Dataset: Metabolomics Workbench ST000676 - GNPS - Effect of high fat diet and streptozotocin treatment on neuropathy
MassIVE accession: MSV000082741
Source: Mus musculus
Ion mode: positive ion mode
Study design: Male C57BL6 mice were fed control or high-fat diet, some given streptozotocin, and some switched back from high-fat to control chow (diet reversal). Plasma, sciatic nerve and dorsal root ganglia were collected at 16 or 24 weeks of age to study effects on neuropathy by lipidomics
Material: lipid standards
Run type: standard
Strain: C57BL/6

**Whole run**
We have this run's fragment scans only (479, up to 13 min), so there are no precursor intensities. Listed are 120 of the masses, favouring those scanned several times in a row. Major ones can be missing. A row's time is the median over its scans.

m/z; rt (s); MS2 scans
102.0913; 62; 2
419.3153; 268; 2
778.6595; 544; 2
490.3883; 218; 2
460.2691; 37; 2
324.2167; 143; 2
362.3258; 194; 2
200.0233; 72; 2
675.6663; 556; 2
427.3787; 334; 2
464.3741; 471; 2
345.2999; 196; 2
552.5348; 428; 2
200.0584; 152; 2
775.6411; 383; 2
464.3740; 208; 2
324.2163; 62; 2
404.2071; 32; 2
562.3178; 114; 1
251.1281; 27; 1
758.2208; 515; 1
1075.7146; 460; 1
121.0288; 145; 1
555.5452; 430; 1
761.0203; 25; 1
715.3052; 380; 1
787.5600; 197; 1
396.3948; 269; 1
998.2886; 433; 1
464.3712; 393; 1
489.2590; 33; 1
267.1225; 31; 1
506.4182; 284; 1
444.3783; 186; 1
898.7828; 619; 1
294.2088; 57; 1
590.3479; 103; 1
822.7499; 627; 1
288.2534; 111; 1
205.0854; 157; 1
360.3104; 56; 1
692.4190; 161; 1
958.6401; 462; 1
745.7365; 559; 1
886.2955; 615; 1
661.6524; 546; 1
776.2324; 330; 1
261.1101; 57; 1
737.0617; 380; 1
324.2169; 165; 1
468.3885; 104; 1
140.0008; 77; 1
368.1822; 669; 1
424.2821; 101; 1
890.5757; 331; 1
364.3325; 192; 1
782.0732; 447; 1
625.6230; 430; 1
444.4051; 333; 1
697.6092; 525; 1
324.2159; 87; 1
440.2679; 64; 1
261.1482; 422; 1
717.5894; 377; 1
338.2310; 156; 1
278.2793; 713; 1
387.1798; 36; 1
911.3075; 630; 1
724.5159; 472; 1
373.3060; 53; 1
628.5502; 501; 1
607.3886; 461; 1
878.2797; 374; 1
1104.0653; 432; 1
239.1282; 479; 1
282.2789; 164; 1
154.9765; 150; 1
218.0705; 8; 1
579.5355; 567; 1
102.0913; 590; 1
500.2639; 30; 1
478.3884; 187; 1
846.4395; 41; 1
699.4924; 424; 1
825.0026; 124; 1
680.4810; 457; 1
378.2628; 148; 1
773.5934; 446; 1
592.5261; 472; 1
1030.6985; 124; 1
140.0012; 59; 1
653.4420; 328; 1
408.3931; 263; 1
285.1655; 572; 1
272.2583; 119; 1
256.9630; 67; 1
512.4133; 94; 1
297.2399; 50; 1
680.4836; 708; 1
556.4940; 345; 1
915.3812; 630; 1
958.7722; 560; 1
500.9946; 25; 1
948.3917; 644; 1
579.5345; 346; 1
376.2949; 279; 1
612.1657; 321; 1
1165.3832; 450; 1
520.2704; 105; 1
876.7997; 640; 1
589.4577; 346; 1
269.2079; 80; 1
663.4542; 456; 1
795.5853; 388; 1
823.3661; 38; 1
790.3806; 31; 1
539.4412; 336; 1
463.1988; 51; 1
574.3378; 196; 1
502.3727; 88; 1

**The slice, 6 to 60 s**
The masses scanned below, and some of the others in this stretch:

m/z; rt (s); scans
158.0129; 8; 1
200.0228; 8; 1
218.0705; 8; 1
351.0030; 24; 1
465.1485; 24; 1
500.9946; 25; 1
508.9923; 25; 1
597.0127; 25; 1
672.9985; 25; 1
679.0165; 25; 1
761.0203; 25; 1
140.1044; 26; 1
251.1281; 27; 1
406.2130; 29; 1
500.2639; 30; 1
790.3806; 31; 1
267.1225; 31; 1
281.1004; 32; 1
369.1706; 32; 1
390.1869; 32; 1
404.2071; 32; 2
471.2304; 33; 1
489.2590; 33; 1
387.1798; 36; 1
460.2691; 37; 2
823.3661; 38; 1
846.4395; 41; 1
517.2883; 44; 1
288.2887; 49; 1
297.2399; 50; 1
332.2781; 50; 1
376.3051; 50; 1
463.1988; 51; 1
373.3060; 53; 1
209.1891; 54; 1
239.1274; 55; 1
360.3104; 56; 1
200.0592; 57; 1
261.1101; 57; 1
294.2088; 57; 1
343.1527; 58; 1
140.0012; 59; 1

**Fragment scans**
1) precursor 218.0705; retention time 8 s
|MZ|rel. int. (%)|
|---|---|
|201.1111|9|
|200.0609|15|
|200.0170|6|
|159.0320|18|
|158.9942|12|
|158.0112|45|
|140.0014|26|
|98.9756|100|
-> Probably not a sample metabolite as such: calcium adduct ion, CaC7H16NO4+. Estimated probability 0.62.

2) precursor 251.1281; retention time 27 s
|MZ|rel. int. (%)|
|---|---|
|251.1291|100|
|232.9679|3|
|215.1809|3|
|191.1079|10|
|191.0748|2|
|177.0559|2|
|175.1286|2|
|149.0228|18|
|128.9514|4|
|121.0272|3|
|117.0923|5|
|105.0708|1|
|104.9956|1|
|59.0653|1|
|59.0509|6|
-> C14H19O4+; most likely C14H18O4 as [M+H]+. No structure assigned. Estimated probability 0.87.
Chance of each structure for C14H18O4 [M+H]+:
Dipropyl phthalate, CCCOC(=O)c1ccccc1C(=O)OCCC: 12%
Diisopropyl phthalate, CC(C)OC(=O)c1ccccc1C(=O)OC(C)C: 9%
none of these: 79%
Peak assignments:
m/z 105.0708 C8H9+ (loss of C6H10O4)
m/z 121.0272 C7H5O2+ (loss of C7H14O2)
m/z 149.0228 C8H5O3+ (loss of C6H14O)
m/z 177.0559 C10H9O3+ (loss of C4H10O)
m/z 191.1079 C12H15O2+ (loss of C2H4O2)
m/z 251.1291 precursor

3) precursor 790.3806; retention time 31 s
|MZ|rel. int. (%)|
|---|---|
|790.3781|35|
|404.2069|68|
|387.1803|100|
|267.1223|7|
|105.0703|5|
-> C44H56NO12+; most likely C22H26O6 as [2M+NH4]+. No structure assigned. Another ion of the same compound would help confirm this. Estimated probability 0.72.
Peak assignments:
m/z 105.0703 C8H9+
m/z 267.1223 C14H19O5+
m/z 387.1803 C22H27O6+
m/z 404.2069 C22H30NO6+
m/z 790.3781 precursor

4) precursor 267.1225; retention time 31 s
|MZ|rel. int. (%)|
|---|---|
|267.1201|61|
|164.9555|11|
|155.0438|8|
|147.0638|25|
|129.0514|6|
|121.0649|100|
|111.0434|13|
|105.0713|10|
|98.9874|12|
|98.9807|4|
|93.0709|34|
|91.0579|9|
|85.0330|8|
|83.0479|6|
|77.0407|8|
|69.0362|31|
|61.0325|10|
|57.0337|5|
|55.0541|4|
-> Best ion formula, uncertain: C14H19O5+. This scan alone may not settle the call. Estimated probability 0.82.
Chance of each structure for C14H18O5 [M+H]+:
COc1ccc(COC2OC(C)C(O)C3OC23)cc1: 5%
4-Rhamnosyl-phenylethylene, C=Cc1ccc(OC2OC(C)C(O)C(O)C2O)cc1: 5%
none of these: 90%
Peak assignments:
m/z 55.0541 C4H7+
m/z 57.0337 C3H5O+
m/z 83.0479 C5H7O+ (loss of C9H12O4)
m/z 93.0709 C7H9+ (loss of C7H10O5)
m/z 111.0434 C6H7O2+ (loss of C8H12O3)
m/z 121.0649 C8H9O+ (loss of C6H10O4)
m/z 147.0638 C6H11O4+ (loss of C8H8O)
m/z 267.1201 precursor

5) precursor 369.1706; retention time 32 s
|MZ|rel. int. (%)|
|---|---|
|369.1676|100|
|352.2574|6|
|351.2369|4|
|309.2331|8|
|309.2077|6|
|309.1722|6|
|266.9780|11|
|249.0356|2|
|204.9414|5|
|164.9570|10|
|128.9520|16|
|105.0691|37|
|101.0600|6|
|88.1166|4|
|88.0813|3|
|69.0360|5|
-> Appears at about the same time as scan 3, and together they fit one molecule, C22H26O6, as [2M+NH4]+ there and [M+H-H2O]+ here. The ion is then C22H25O5+.

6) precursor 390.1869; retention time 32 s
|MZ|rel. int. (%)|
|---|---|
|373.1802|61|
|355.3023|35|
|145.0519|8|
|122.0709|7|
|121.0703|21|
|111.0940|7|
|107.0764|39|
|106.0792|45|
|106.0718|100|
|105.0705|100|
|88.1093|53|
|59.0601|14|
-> Small ions: 105.0705 C8H9+, 59.0601 C2H7N2+.

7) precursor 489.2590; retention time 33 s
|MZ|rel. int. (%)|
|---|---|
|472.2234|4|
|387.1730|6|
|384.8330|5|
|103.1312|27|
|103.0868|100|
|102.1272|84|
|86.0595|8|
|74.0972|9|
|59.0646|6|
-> Best ion formula, uncertain: C26H37N2O7+. Another ion of the same compound would help confirm this. Estimated probability 0.55.
Peak assignments:
m/z 74.0972 C4H12N+
m/z 86.0595 C4H8NO+
m/z 102.1272 C6H16N+
m/z 103.0868 C4H11N2O+
m/z 387.1730 C24H23N2O3+

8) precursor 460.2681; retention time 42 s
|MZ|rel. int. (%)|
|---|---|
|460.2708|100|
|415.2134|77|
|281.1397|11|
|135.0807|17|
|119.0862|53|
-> Best ion formula, uncertain: C26H38NO6+. Estimated probability 0.59.
Peak assignments:
m/z 119.0862 C9H11+
m/z 135.0807 C9H11O+
m/z 281.1397 C15H21O5+ (loss of C11H17NO)
m/z 415.2134 C24H31O6+ (loss of C2H7N)
m/z 460.2708 precursor

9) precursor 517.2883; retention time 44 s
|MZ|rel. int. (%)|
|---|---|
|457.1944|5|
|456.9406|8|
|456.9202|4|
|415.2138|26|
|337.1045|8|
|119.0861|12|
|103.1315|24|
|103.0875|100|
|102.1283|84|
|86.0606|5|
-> Small ions: 119.0861 C9H11+, 103.0875 C4H11N2O+, 102.1283 C6H16N+.

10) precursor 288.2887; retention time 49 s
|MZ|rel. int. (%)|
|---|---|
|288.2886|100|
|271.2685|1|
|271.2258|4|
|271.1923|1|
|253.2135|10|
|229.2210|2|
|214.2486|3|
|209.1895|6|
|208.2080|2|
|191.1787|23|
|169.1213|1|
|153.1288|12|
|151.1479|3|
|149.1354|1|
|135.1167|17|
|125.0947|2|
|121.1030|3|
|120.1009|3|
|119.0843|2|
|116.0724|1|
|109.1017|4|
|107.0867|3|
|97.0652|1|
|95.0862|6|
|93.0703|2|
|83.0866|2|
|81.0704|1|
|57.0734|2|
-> Small ions: 120.1009 C5H14NO2+, 83.0866 C6H11+, 81.0704 C6H9+.

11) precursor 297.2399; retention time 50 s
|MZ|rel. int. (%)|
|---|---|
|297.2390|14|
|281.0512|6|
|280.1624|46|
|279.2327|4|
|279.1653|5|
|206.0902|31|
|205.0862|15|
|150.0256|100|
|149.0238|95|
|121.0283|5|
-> Best ion formula, uncertain: C18H33O3+. The call may need more than this one scan. Some main peaks are unassigned, so the spectrum may be mixed.

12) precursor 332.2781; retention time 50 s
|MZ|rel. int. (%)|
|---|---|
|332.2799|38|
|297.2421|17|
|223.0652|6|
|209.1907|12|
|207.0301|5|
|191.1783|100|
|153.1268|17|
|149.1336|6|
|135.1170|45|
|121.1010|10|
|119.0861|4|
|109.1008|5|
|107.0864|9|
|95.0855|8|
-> C18H38NO4+; most likely C18H34O4 as [M+NH4]+. No structure assigned.

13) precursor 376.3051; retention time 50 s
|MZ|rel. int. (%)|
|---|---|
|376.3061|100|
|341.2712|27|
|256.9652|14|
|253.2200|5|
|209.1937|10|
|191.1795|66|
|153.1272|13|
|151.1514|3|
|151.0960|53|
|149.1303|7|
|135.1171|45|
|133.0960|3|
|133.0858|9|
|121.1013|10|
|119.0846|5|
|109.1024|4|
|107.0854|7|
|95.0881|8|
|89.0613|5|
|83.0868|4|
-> Best ion formula, uncertain: C20H42NO5+. Estimated probability 0.75.
Peak assignments:
m/z 107.0854 C8H11+
m/z 109.1024 C8H13+
m/z 119.0846 C9H11+
m/z 121.1013 C9H13+
m/z 135.1171 C10H15+
m/z 151.0960 C6H15O4+
m/z 153.1272 C10H17O+
m/z 191.1795 C14H23+
m/z 376.3061 precursor

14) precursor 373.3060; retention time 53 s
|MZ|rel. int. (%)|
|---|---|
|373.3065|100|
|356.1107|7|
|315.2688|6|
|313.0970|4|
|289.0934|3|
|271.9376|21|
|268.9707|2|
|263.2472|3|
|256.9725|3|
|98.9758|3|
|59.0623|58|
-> Best ion formula, uncertain: C20H41N2O4+. Another ion of the same compound would help confirm this.

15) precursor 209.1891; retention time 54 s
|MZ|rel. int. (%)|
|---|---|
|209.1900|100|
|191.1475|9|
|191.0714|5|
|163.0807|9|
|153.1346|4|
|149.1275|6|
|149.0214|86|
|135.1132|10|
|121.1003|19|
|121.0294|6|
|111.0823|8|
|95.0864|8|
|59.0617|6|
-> Ion formula C14H25O+; adduct and structure open. This scan alone may not settle the call.

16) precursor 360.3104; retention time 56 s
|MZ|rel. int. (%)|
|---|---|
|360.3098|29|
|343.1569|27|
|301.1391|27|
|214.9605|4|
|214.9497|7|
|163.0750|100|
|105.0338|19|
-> Tentative formulas, best first: C20H42NO4+, score 0.10.

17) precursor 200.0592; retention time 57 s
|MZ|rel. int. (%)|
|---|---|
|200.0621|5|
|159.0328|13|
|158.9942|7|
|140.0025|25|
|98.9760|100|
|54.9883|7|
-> Probably not a sample metabolite as such: calcium adduct ion, CaC7H14NO3+. Estimated probability 0.58.

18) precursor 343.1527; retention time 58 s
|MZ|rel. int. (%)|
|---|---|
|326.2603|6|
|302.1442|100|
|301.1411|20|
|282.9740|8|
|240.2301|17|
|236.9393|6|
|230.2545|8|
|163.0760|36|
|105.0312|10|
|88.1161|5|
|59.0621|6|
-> Best ion formula, uncertain: C20H23O5+. Some main peaks are unassigned, so the spectrum may be mixed.

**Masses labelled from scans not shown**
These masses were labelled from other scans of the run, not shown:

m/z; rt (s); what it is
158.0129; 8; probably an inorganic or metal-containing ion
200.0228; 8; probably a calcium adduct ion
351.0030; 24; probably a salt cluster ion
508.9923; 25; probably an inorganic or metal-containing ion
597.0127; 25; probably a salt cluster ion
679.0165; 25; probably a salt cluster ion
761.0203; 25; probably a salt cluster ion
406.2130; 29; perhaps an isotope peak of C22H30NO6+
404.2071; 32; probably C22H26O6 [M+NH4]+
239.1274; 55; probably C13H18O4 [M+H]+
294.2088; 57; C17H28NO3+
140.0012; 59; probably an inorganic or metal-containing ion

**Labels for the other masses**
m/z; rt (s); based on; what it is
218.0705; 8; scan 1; probably a calcium adduct ion
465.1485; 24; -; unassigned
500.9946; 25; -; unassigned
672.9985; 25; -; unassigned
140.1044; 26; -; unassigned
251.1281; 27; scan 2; probably C14H18O4 [M+H]+
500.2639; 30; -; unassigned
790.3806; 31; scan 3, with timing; probably [2M+NH4]+ of the molecule that gives 404.2071 (C22H26O6)
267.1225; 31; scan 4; tentatively C14H19O5+
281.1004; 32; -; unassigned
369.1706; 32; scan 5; tentatively C22H25O5+
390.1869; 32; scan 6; unassigned
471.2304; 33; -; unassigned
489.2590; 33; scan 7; tentatively C26H37N2O7+
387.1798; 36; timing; probably [M+H]+ of the molecule that gives 404.2071 (C22H26O6)
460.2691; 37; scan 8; tentatively C26H38NO6+
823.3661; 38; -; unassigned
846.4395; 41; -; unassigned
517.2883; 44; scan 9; unassigned
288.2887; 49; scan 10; unassigned
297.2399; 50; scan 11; tentatively C18H33O3+ (the spectrum may be mixed)
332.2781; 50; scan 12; probably C18H34O4 [M+NH4]+
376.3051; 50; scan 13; tentatively C20H42NO5+
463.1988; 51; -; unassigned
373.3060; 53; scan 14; tentatively C20H41N2O4+
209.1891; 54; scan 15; probably C14H25O+
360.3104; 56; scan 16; unassigned
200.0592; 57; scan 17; probably a calcium adduct ion
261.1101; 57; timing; probably [M+Na]+ of the molecule that gives 239.1274 (C13H18O4)
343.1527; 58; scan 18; tentatively C20H23O5+ (the spectrum may be mixed)

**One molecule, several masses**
- At 32 s, 3 masses probably come from one molecule, C22H26O6: 404.2071 [M+NH4]+, 387.1798 [M+H]+ and 790.3806 [2M+NH4]+.
- At 55 s, 2 masses probably come from one molecule, C13H18O4: 239.1274 [M+H]+ and 261.1101 [M+Na]+.